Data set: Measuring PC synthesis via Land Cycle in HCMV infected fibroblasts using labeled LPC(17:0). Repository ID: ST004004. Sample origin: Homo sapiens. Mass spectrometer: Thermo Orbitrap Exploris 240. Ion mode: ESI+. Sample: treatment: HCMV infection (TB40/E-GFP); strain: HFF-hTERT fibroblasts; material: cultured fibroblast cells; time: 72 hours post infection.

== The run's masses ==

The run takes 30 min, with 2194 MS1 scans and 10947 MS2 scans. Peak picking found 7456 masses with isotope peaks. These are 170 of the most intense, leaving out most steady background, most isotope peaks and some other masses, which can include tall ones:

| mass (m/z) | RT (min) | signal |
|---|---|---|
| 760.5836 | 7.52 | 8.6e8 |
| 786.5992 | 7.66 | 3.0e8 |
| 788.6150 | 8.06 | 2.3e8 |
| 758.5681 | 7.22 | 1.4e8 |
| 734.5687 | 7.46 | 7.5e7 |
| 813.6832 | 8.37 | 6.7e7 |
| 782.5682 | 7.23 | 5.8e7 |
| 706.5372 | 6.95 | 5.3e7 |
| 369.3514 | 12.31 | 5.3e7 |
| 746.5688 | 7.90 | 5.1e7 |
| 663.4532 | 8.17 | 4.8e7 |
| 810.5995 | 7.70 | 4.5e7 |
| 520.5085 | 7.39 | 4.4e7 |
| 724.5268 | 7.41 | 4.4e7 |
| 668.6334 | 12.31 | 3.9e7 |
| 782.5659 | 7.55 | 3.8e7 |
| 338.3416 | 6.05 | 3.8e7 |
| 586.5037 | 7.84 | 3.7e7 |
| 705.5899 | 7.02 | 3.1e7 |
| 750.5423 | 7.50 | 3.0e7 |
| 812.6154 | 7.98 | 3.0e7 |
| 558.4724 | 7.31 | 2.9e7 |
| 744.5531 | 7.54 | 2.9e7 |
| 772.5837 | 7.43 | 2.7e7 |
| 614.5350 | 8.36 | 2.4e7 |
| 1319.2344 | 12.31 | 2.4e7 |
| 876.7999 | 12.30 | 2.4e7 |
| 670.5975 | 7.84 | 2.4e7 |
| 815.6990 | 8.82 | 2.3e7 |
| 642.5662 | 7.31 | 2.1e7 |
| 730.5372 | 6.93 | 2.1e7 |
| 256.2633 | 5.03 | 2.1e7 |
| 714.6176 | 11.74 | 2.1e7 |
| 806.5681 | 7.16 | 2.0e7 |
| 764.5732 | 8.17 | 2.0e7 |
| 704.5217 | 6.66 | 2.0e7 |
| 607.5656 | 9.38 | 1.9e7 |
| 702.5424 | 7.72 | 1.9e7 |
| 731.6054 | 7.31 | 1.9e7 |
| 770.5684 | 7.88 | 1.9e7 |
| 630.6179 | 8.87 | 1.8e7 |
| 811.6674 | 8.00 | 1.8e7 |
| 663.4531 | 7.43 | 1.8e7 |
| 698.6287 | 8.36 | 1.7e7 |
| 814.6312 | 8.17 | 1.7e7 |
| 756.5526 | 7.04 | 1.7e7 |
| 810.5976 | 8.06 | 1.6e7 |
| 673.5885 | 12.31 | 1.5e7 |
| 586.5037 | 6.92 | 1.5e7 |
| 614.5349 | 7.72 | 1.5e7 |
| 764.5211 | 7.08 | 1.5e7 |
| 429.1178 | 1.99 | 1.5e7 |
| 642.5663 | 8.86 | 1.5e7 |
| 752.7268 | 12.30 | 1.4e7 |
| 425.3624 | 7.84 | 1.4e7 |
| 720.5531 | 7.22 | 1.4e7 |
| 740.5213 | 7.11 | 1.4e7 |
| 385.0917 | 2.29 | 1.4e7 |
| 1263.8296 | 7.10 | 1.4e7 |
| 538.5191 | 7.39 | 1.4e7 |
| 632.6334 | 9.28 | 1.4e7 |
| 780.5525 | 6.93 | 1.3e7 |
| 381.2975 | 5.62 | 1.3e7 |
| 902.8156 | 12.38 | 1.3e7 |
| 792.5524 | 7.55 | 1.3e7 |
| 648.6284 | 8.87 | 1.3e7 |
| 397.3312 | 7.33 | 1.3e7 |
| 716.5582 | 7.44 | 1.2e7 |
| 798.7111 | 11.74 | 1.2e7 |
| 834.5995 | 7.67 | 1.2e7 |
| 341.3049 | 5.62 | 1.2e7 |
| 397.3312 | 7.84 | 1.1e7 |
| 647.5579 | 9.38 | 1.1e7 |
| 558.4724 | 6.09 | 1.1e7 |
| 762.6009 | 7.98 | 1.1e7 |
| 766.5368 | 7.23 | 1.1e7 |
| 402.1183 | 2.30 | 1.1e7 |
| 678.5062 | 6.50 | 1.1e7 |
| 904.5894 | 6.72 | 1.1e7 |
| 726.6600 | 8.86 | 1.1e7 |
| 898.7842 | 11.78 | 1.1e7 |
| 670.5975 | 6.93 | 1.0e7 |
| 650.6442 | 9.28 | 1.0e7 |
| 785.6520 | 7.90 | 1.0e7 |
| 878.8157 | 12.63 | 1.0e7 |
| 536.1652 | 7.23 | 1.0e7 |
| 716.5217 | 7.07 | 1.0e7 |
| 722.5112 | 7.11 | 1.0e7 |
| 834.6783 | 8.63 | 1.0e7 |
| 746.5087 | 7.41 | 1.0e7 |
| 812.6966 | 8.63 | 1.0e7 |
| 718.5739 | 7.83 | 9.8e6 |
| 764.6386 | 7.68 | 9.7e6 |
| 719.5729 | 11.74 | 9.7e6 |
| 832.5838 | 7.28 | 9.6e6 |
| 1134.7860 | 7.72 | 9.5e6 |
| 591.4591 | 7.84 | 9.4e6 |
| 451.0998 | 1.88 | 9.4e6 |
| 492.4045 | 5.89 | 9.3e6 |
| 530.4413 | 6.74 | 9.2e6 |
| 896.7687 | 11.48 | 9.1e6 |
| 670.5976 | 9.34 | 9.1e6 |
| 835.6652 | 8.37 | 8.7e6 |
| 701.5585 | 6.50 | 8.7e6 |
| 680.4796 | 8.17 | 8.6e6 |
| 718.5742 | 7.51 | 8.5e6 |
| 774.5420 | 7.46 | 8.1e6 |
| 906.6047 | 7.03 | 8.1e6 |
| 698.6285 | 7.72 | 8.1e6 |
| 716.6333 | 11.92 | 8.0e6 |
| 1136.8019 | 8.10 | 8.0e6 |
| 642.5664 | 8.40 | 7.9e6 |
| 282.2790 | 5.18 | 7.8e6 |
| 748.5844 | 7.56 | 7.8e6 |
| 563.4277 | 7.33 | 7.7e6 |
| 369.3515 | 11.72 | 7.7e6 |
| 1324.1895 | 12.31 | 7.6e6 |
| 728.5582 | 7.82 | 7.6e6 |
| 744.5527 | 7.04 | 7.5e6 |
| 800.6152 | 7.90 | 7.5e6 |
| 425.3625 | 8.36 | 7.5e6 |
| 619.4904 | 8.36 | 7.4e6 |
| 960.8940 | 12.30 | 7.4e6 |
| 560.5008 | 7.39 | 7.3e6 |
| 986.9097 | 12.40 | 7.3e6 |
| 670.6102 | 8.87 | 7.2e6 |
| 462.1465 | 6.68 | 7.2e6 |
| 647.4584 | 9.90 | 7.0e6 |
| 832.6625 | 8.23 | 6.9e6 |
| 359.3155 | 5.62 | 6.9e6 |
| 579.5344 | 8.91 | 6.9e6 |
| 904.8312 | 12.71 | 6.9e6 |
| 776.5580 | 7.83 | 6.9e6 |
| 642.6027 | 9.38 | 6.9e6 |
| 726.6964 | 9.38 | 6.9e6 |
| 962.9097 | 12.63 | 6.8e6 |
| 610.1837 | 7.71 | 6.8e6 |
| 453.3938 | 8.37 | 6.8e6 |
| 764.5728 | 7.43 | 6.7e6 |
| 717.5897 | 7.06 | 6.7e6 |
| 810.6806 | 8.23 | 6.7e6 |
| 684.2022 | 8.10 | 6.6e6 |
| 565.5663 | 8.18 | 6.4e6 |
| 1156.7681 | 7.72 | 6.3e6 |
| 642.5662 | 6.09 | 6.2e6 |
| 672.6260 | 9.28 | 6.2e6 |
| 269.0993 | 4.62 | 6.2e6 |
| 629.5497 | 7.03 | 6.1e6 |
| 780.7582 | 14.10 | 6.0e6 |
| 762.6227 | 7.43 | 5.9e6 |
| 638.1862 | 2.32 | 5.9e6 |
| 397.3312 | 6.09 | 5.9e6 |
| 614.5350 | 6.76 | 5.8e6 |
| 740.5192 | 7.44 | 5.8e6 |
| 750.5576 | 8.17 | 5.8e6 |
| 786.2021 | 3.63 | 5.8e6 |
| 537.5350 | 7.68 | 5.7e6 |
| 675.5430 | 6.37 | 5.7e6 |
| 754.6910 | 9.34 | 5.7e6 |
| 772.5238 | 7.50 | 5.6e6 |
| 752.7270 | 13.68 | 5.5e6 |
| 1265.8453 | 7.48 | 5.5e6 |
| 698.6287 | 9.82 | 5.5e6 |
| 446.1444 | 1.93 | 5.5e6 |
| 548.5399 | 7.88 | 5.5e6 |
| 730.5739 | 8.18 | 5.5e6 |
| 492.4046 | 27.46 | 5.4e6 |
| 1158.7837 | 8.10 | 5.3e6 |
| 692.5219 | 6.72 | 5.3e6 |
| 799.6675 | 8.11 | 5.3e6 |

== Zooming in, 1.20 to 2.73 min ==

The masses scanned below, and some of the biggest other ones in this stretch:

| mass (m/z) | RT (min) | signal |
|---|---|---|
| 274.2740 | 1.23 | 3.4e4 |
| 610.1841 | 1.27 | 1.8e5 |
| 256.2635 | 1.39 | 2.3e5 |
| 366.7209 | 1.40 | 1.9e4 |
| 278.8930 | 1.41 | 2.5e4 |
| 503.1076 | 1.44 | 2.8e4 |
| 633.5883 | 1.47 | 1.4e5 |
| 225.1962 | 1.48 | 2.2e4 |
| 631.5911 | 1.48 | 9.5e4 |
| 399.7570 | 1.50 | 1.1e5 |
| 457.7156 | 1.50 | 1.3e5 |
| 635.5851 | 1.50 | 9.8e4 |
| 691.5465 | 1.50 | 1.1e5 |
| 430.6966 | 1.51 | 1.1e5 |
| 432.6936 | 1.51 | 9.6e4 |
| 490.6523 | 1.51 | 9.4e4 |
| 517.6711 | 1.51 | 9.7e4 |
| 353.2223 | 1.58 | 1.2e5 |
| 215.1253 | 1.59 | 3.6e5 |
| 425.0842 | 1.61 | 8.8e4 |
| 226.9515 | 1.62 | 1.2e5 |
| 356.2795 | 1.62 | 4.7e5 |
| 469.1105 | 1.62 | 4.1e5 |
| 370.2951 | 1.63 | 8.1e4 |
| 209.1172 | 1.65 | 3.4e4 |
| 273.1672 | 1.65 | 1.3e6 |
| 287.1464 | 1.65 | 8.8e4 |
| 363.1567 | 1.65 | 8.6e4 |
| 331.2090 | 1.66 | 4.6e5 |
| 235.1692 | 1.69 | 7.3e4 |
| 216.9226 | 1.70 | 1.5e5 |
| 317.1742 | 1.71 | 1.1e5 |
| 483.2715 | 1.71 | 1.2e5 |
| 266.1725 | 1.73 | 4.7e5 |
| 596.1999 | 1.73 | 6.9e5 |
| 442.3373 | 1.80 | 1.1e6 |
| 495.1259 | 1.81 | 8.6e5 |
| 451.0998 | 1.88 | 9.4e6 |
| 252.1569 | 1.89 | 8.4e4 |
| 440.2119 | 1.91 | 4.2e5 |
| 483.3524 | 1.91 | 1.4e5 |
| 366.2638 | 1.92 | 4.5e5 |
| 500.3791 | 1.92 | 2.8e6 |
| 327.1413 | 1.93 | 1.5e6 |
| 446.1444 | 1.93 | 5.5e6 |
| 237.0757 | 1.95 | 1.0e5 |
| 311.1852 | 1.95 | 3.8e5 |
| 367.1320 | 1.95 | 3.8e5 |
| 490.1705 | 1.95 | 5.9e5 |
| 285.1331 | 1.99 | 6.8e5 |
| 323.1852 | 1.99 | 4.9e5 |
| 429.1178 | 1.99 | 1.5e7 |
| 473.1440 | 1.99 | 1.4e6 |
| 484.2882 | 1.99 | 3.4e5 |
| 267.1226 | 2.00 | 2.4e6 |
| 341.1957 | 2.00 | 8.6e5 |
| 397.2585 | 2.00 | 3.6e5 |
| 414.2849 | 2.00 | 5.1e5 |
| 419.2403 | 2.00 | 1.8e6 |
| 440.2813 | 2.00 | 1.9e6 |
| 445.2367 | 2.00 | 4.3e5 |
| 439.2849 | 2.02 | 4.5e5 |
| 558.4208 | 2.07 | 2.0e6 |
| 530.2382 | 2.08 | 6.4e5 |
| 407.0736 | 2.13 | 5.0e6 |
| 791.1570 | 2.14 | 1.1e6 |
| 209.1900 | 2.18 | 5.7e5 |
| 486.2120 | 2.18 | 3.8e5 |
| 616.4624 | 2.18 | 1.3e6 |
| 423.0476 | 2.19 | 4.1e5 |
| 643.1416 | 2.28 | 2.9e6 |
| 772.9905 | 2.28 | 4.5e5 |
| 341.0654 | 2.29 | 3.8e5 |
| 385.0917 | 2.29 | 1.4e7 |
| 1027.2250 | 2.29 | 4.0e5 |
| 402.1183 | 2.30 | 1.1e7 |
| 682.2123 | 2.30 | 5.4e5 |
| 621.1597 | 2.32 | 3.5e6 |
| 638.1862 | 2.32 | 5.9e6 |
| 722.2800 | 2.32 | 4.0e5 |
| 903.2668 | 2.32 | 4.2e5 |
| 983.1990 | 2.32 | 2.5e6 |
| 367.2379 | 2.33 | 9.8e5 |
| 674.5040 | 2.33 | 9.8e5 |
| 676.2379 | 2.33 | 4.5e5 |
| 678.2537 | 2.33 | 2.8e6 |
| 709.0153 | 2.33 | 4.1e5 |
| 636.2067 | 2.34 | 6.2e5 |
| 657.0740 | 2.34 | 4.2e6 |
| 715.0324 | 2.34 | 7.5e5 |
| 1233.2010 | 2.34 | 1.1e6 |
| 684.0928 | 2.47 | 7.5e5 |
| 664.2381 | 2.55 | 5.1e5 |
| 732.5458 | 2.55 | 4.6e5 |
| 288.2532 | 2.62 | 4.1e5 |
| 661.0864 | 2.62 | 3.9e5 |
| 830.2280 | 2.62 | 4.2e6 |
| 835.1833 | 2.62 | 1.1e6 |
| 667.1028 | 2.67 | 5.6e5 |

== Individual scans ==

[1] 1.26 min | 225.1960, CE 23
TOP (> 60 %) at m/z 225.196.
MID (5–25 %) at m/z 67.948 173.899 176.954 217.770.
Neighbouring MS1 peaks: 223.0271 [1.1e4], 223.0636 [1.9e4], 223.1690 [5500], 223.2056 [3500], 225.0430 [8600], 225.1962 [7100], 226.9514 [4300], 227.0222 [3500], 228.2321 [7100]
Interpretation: Tentative composition C13H25N2O+. The spectrum may be mixed.

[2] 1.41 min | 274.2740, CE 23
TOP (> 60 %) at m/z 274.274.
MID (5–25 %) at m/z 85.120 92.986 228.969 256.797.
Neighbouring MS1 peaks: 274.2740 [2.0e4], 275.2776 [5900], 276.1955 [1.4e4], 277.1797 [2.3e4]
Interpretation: Tentative composition C16H36NO2+.

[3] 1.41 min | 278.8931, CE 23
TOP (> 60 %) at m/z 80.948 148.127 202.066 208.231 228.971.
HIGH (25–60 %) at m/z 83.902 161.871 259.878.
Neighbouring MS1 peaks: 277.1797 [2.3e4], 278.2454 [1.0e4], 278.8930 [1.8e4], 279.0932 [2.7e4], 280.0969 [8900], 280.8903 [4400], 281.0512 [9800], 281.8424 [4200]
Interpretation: Likely inorganic or metal-containing ion. (p = 0.65) The spectrum may be mixed.

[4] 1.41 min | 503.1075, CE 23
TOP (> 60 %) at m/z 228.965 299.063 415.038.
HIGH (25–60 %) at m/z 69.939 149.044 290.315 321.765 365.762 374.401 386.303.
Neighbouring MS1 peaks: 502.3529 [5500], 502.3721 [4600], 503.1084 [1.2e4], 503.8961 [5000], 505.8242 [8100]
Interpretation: Likely siloxane background ion. A better scan would help confirm this. (p = 0.93)

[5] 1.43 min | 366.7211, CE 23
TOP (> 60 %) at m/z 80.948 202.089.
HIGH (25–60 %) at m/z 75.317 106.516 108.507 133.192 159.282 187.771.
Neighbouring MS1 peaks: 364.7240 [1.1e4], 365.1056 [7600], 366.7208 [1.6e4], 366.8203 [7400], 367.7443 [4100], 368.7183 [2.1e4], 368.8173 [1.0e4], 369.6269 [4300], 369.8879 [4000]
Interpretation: Likely inorganic or metal-containing ion. A better scan would help confirm this. (p = 0.78)

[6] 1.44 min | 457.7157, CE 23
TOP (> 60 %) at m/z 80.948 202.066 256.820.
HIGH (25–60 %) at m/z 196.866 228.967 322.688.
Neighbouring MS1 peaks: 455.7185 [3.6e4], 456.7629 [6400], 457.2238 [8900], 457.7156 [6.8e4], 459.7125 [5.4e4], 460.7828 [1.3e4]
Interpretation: Likely inorganic or metal-containing ion. (p = 0.65)

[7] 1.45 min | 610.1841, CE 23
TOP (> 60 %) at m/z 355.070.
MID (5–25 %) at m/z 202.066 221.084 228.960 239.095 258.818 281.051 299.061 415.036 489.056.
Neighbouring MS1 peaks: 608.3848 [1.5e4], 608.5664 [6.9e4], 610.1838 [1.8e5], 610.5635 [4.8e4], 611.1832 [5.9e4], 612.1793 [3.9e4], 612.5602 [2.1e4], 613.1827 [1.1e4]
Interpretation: Likely siloxane background ion. (p = 0.95)

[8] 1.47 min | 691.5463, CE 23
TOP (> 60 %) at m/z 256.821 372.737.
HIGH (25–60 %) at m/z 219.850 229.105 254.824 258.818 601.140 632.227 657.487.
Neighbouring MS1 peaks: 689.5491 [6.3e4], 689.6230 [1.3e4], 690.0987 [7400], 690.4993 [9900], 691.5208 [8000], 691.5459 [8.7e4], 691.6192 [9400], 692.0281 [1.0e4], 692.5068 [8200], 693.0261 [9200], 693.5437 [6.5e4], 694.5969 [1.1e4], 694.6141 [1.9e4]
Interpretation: Likely inorganic or metal-containing ion. (p = 0.65)

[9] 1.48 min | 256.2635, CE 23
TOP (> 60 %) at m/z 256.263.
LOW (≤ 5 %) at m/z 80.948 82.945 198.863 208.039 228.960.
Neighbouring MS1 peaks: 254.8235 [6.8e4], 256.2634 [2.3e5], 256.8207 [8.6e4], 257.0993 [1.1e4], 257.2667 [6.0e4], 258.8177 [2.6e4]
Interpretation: Tentative composition C16H34NO+. Another ion of the same compound would help confirm this.

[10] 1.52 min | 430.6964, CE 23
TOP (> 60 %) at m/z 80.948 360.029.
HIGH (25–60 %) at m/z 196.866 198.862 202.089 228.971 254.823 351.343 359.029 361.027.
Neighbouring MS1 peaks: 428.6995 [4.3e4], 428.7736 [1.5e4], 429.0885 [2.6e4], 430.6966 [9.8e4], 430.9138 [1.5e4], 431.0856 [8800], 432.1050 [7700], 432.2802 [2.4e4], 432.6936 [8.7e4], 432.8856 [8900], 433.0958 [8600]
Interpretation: Likely inorganic or metal-containing ion. A better scan would help confirm this. (p = 0.78)

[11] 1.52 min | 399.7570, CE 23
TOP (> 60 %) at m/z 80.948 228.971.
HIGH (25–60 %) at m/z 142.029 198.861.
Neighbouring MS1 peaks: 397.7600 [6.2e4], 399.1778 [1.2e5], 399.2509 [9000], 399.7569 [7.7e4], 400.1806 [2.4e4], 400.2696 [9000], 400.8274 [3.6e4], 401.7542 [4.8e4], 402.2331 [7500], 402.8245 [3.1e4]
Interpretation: Likely inorganic or metal-containing ion. (p = 0.65) The spectrum may be mixed.

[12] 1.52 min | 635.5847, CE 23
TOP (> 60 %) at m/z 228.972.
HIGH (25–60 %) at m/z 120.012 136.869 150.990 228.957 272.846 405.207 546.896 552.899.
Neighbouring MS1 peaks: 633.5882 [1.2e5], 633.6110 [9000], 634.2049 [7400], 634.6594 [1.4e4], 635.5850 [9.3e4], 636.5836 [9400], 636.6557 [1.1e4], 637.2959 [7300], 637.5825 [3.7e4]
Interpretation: Likely inorganic or metal-containing ion. (p = 0.65)

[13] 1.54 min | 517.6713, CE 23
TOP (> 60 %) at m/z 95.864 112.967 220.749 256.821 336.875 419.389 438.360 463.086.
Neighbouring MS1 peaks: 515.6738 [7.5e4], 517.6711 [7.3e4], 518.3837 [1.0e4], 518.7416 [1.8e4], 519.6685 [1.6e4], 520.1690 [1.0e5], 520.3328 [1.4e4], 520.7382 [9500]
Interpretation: Likely inorganic or metal-containing ion. (p = 0.65)

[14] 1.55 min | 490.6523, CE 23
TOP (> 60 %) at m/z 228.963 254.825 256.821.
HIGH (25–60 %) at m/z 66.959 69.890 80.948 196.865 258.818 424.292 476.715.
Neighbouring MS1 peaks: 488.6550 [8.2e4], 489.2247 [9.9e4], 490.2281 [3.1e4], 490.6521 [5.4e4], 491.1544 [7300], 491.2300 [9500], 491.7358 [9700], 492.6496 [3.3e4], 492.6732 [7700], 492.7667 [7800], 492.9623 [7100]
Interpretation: Likely inorganic or metal-containing ion. (p = 0.65)

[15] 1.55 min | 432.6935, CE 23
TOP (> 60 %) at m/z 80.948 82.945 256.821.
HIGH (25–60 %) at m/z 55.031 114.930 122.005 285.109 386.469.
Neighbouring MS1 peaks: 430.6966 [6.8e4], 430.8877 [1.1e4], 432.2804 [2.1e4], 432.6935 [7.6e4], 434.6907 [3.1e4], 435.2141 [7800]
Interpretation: Likely inorganic or metal-containing ion. A better scan would help confirm this. (p = 0.78)

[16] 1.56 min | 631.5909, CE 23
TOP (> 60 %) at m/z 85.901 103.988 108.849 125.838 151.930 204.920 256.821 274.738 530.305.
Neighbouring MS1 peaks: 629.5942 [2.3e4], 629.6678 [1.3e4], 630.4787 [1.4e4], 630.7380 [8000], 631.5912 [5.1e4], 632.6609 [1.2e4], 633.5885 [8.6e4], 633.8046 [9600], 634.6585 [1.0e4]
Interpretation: Likely inorganic or metal-containing ion. (p = 0.65)

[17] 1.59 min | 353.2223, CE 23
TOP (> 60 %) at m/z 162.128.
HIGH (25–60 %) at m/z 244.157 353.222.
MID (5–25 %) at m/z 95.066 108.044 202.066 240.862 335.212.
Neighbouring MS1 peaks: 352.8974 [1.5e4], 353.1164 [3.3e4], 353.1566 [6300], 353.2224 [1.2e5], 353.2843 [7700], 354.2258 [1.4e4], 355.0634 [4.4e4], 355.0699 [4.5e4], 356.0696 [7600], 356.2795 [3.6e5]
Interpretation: The ion is C22H29N2O2+. (p = 1.00). Class: Oxazinanes.
Assigned peaks: 353.222: C22H29N2O2+ precursor; 335.212: C22H27N2O+ loss of H2O; 244.157: C15H20N2O+•; 162.128: C11H16N+; 108.044: C6H6NO+

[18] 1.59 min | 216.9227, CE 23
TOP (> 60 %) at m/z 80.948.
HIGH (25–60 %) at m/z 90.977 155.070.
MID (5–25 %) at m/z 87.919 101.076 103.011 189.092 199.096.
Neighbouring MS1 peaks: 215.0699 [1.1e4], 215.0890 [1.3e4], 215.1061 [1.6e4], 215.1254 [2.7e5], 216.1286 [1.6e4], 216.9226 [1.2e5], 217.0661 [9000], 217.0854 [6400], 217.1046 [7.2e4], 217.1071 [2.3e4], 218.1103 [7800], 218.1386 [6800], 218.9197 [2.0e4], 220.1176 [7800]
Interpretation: Reads as salt cluster ion (C2H2O4ClNa4+). (p = 0.97)

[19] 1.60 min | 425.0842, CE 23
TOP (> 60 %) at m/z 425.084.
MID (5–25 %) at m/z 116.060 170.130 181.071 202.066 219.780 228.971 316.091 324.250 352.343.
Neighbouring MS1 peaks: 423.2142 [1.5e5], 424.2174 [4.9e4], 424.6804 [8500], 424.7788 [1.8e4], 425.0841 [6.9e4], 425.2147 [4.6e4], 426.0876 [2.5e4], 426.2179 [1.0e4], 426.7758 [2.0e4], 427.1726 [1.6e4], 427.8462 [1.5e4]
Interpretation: Likely inorganic or metal-containing ion. A better scan would help confirm this. (p = 0.78) The spectrum may be mixed.

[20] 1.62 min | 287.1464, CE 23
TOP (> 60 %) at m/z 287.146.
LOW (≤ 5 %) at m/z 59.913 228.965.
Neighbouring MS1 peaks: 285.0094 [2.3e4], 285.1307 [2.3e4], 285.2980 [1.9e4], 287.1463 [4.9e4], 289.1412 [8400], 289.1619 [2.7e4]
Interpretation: Tentative composition C12H24NaO6+. A better scan would help confirm this.

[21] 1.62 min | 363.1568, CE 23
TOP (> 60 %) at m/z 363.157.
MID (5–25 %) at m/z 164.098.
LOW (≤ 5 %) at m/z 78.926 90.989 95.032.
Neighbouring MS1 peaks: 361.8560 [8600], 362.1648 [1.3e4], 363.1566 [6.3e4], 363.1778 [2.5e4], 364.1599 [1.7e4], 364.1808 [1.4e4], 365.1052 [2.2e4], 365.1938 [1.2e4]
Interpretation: Tentative composition C21H24NaO4+. Another ion of the same compound would help confirm this.

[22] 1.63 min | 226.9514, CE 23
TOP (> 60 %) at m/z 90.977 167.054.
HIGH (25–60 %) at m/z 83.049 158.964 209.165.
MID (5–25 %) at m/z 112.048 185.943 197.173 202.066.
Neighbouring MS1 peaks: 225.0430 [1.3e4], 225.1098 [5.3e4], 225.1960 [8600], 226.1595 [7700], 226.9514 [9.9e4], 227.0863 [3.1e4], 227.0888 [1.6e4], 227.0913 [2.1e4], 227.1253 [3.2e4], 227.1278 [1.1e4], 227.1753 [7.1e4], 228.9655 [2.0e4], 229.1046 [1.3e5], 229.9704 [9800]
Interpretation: Likely salt cluster ion. A better scan would help confirm this. (p = 0.95) The spectrum may be mixed.

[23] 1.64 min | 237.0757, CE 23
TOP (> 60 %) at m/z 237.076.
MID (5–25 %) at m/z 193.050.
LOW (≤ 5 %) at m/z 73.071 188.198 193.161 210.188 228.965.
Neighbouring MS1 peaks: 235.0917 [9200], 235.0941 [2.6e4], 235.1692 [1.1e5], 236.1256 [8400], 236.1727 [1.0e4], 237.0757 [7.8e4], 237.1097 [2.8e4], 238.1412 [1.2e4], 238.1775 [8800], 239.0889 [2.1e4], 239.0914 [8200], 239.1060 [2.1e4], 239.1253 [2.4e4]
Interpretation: The ion is C12H13O5+. A better scan would help confirm this.

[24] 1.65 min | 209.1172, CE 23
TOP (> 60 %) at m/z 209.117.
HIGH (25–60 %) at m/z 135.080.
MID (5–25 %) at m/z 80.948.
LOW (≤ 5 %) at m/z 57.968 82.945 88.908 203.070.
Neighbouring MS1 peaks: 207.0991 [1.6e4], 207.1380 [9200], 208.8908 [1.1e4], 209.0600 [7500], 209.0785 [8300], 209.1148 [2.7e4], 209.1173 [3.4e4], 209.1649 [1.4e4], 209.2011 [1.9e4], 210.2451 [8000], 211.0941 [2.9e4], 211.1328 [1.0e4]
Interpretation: Tentative composition C12H17O3+. (p = 0.78) The spectrum may be mixed.
Ranked candidates for C12H16O3 [M+H]+: ethyl 2-(4-methoxyphenyl)propanoate, CCOC(=O)C(C)c1ccc(OC)cc1: 11%; not listed: 89%
Assigned peaks: 209.117: C12H17O3+ precursor; 135.080: C9H11O+ loss of C3H6O2

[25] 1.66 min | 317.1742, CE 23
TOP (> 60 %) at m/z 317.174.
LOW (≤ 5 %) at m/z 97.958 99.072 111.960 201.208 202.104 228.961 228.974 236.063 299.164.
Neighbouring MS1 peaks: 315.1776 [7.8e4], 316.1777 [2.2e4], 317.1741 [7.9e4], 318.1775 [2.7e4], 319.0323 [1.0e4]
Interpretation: The ion is C19H25O4+. A better scan would help confirm this.

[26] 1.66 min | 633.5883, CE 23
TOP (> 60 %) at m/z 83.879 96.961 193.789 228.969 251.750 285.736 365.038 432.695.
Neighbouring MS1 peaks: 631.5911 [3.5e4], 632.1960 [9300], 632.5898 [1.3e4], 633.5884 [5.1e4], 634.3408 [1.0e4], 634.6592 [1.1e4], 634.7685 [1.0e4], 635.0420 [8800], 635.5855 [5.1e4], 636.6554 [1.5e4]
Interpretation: Likely inorganic or metal-containing ion. (p = 0.65)

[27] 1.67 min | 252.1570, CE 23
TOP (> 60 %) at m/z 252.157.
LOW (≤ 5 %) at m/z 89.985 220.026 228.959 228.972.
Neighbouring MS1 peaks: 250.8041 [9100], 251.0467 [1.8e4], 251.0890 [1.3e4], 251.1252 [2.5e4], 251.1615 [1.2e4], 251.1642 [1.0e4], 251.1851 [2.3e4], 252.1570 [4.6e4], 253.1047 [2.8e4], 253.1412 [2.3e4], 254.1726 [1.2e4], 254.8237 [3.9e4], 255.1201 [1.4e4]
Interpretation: Tentative composition C12H23NNaO3+. A better scan would help confirm this.

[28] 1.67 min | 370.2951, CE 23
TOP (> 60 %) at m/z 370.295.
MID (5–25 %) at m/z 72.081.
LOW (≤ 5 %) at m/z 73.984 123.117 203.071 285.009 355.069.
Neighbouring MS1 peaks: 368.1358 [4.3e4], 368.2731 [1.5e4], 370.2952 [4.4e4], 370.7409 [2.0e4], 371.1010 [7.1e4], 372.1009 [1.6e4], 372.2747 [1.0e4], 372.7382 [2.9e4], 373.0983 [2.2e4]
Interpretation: Tentative composition C21H40NO4+.

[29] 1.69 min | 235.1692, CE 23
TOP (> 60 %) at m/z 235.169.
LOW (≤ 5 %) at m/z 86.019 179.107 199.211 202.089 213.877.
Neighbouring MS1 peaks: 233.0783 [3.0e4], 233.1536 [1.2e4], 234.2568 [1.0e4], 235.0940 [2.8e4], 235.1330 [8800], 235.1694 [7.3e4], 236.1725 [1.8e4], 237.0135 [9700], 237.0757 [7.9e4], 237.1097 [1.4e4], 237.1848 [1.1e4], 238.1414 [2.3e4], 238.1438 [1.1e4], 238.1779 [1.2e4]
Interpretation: Tentative composition C15H23O2+.

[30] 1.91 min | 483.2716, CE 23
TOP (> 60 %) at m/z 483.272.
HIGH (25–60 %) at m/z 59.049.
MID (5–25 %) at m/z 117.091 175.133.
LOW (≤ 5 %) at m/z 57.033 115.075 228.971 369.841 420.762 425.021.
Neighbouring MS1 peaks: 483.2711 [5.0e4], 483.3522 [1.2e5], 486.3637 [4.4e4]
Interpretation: No confident formula. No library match. The spectrum may be mixed.

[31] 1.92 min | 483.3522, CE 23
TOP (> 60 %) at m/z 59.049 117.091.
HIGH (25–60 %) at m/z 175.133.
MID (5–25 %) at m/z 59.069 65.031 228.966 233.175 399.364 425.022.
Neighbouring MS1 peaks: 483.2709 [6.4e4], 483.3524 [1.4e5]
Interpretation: Likely PPG (8), CC(O)COC(C)COC(C)COC(C)COC(C)COC(C)COC(C)COC(C)CO (C24H50O9, [M+H]+). (p = 0.82).
Ranked candidates for C24H50O9 [M+H]+: PPG (8), CC(O)COC(C)COC(C)COC(C)COC(C)COC(C)COC(C)COC(C)CO: 82%; not listed: 18%
Assigned peaks: 233.175: C12H25O4+; 175.133: C9H19O3+; 117.091: C6H13O2+; 59.049: C3H7O+

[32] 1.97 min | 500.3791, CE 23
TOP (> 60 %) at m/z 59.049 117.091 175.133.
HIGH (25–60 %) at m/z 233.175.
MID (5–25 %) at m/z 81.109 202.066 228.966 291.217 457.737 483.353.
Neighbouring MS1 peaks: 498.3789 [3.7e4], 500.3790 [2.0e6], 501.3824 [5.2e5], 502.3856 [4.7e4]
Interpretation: Appears at about the same time as scan 31, and together they fit one molecule, C24H50O9, as [M+H]+ there and [M+NH4]+ here. C24H50O9, seen as [M+NH4]+; assigned to PPG (8), CC(O)COC(C)COC(C)COC(C)COC(C)COC(C)COC(C)COC(C)CO. (p = 0.91).
Ranked candidates for C24H50O9 [M+NH4]+: PPG (8), CC(O)COC(C)COC(C)COC(C)COC(C)COC(C)COC(C)COC(C)CO: 91%; not listed: 9%
Assigned peaks: 483.353: C24H51O9+ loss of NH3; 233.175: C12H25O4+; 175.133: C9H19O3+; 117.091: C6H13O2+; 59.049: C3H7O+

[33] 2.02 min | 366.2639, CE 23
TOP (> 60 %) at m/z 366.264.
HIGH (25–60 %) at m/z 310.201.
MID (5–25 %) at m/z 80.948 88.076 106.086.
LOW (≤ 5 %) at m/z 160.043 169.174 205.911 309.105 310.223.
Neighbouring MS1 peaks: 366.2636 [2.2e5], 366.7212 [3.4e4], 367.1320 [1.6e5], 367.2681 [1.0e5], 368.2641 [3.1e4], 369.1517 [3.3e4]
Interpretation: C21H36NO4+; most likely C21H35NO4 as [M+H]+. No structure assigned. (p = 0.98).
Ranked candidates for C21H35NO4 [M+H]+: CC(C)(C)c1cc(CCC(=O)N(CCO)CCO)cc(C(C)(C)C)c1O: 46%; not listed: 54%
Assigned peaks: 366.264: C21H36NO4+ precursor; 310.201: C17H28NO4+ loss of C4H8; 106.086: C4H12NO2+; 88.076: C4H10NO+

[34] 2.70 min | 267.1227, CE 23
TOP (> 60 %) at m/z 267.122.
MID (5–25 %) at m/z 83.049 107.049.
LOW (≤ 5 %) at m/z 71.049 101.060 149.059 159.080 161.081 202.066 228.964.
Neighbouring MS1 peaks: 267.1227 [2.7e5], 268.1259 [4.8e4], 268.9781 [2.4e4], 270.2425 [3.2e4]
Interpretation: The ion is C14H19O5+. (p = 0.99).
Assigned peaks: 267.122: C14H19O5+ precursor; 161.081: C7H13O4+; 159.080: C11H11O+; 149.059: C9H9O2+; 107.049: C7H7O+; 101.060: C5H9O2+; 83.049: C5H7O+; 71.049: C4H7O+

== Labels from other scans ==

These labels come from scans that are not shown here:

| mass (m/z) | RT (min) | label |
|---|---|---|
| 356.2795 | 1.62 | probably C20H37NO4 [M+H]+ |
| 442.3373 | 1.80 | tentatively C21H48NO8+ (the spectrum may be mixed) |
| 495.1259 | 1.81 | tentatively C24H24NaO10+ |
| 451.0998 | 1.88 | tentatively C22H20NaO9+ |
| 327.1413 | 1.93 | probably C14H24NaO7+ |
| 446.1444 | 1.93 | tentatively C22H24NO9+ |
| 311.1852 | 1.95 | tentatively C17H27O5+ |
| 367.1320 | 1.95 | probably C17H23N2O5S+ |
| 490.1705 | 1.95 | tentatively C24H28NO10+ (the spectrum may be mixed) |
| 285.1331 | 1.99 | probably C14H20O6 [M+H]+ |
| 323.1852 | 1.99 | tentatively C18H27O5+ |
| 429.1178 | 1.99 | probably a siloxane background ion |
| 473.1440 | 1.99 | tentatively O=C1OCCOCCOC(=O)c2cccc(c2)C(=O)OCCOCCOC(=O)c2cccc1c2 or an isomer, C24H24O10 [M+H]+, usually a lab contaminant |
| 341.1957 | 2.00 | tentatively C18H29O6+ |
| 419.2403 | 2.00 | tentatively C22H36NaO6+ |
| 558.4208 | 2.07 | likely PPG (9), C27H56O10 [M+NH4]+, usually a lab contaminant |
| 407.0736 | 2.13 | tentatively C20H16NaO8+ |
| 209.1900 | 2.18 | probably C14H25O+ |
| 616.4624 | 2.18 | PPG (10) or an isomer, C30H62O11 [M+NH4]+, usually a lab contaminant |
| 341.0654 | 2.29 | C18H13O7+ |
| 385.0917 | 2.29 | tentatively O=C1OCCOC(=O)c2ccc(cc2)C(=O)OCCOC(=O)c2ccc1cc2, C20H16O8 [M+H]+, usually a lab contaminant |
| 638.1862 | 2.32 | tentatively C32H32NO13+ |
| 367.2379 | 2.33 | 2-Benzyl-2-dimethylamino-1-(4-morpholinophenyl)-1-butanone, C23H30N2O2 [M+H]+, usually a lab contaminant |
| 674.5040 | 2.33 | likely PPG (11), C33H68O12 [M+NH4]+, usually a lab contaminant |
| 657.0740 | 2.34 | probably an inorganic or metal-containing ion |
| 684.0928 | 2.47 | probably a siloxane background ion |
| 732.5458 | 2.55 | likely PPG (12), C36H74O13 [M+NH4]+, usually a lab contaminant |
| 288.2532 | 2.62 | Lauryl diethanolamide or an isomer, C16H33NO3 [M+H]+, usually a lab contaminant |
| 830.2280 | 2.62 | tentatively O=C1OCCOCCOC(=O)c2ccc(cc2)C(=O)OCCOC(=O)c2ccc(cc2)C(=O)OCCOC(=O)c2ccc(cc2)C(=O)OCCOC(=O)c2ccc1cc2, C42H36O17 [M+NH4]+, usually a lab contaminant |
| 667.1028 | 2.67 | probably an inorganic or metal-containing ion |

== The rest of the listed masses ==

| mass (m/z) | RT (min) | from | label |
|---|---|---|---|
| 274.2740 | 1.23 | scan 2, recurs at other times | tentatively C16H36NO2+ (perhaps background, or a peak's tail) |
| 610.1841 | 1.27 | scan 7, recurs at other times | probably a siloxane background ion (perhaps background, or a peak's tail) |
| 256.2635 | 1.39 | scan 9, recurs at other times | tentatively C16H34NO+ (perhaps background, or a peak's tail) |
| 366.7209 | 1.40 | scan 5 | probably an inorganic or metal-containing ion |
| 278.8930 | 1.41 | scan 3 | probably an inorganic or metal-containing ion |
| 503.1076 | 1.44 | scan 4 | probably a siloxane background ion |
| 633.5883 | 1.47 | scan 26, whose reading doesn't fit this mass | unassigned |
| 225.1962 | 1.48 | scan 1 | tentatively C13H25N2O+ (the spectrum may be mixed) |
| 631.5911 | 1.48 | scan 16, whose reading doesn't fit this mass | unassigned |
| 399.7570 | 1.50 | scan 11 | probably an inorganic or metal-containing ion |
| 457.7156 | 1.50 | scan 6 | probably an inorganic or metal-containing ion |
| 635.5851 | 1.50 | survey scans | probably an isotope peak of 633.5883 |
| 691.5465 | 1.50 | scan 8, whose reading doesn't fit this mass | unassigned |
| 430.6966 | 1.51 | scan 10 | probably an inorganic or metal-containing ion |
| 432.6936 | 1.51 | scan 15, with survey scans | probably an isotope peak of 430.6966 |
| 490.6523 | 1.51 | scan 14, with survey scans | probably an isotope peak of 488.6551 |
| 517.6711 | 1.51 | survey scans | probably an isotope peak of 515.6741 |
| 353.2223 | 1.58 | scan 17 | C22H29N2O2+ |
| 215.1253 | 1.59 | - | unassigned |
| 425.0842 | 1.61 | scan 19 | probably an inorganic or metal-containing ion |
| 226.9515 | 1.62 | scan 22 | probably a salt cluster ion |
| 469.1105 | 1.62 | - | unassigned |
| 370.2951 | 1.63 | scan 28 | tentatively C21H40NO4+ |
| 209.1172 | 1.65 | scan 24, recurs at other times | tentatively C12H17O3+ (the spectrum may be mixed) (perhaps background, or a peak's tail) |
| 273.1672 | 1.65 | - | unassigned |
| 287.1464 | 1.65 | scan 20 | tentatively C12H24NaO6+ |
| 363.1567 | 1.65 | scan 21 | tentatively C21H24NaO4+ |
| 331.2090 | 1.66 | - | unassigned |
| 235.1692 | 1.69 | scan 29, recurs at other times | tentatively C15H23O2+ (perhaps background, or a peak's tail) |
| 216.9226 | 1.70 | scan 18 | probably a salt cluster ion |
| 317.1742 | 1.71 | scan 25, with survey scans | probably an isotope peak of 315.1776, and not the ion that its scan alone suggests |
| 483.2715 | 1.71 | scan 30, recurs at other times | unassigned (perhaps background, or a peak's tail) |
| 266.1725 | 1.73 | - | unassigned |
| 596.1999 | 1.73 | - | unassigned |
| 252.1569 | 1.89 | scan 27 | tentatively C12H23NNaO3+ |
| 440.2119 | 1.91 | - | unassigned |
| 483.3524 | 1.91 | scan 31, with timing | probably [M+H]+ of the molecule that gives 500.3791 (PPG (8)), usually a lab contaminant |
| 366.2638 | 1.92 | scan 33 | probably C21H35NO4 [M+H]+ |
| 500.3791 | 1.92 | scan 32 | PPG (8), C24H50O9 [M+NH4]+, usually a lab contaminant |
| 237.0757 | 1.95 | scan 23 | probably C12H13O5+ |
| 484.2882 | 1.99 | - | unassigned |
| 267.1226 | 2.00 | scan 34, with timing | probably [M+H-H2O]+ of the molecule that gives 285.1331 (C14H20O6) |
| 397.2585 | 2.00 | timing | probably [M+H]+ of the molecule that gives 419.2403 (tentatively C22H36O6) |
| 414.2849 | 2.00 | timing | probably [M+NH4]+ of the molecule that gives 419.2403 (tentatively C22H36O6) |
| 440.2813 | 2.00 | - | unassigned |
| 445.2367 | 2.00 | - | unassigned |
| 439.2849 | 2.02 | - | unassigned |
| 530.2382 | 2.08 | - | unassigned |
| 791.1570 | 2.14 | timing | probably [2M+Na]+ of the molecule that gives 407.0736 (tentatively C20H16O8) |
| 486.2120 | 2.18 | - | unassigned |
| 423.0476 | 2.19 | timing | probably [M+K]+ of the molecule that gives 385.0917 (C20H16O8), usually a lab contaminant |
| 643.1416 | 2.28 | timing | probably [M+Na]+ of the molecule that gives 638.1862 (tentatively C32H28O13) |
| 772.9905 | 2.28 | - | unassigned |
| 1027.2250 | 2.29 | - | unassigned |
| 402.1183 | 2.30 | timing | probably [M+NH4]+ of the molecule that gives 385.0917 (C20H16O8), usually a lab contaminant |
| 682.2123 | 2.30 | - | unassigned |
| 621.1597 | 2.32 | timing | probably [M+H]+ of the molecule that gives 638.1862 (tentatively C32H28O13) |
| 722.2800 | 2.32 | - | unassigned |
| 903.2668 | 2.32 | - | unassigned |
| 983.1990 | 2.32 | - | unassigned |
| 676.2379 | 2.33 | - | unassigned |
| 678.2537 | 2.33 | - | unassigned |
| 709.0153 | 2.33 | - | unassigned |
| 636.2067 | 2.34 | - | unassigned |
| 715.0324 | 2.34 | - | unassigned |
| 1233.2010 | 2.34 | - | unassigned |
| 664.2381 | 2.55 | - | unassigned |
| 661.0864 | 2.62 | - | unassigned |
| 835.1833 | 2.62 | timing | probably [M+Na]+ of the molecule that gives 830.2280 (C42H36O17), usually a lab contaminant |

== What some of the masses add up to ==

- At 1.92 min, 2 masses probably come from one molecule, PPG (8) (C24H50O9), usually a lab contaminant: 500.3791 [M+NH4]+ and 483.3524 [M+H]+.
- At 1.99 min, 2 masses probably come from one molecule, C14H20O6: 285.1331 [M+H]+ and 267.1226 [M+H-H2O]+.
- At 2.00 min, 3 masses probably come from one molecule, C22H36O6: 419.2403 [M+Na]+, 397.2585 [M+H]+ and 414.2849 [M+NH4]+.
- At 2.13 min, 2 masses probably come from one molecule, C20H16O8: 407.0736 [M+Na]+ and 791.1570 [2M+Na]+.
- At 2.29 min, 3 masses probably come from one molecule, tentatively O=C1OCCOC(=O)c2ccc(cc2)C(=O)OCCOC(=O)c2ccc1cc2 (C20H16O8), usually a lab contaminant: 385.0917 [M+H]+, 402.1183 [M+NH4]+ and 423.0476 [M+K]+.
- At 2.32 min, 3 masses probably come from one molecule, C32H28O13: 638.1862 [M+NH4]+, 621.1597 [M+H]+ and 643.1416 [M+Na]+.
- At 2.62 min, 2 masses probably come from one molecule, tentatively O=C1OCCOCCOC(=O)c2ccc(cc2)C(=O)OCCOC(=O)c2ccc(cc2)C(=O)OCCOC(=O)c2ccc(cc2)C(=O)OCCOC(=O)c2ccc1cc2 (C42H36O17), usually a lab contaminant: 830.2280 [M+NH4]+ and 835.1833 [M+Na]+.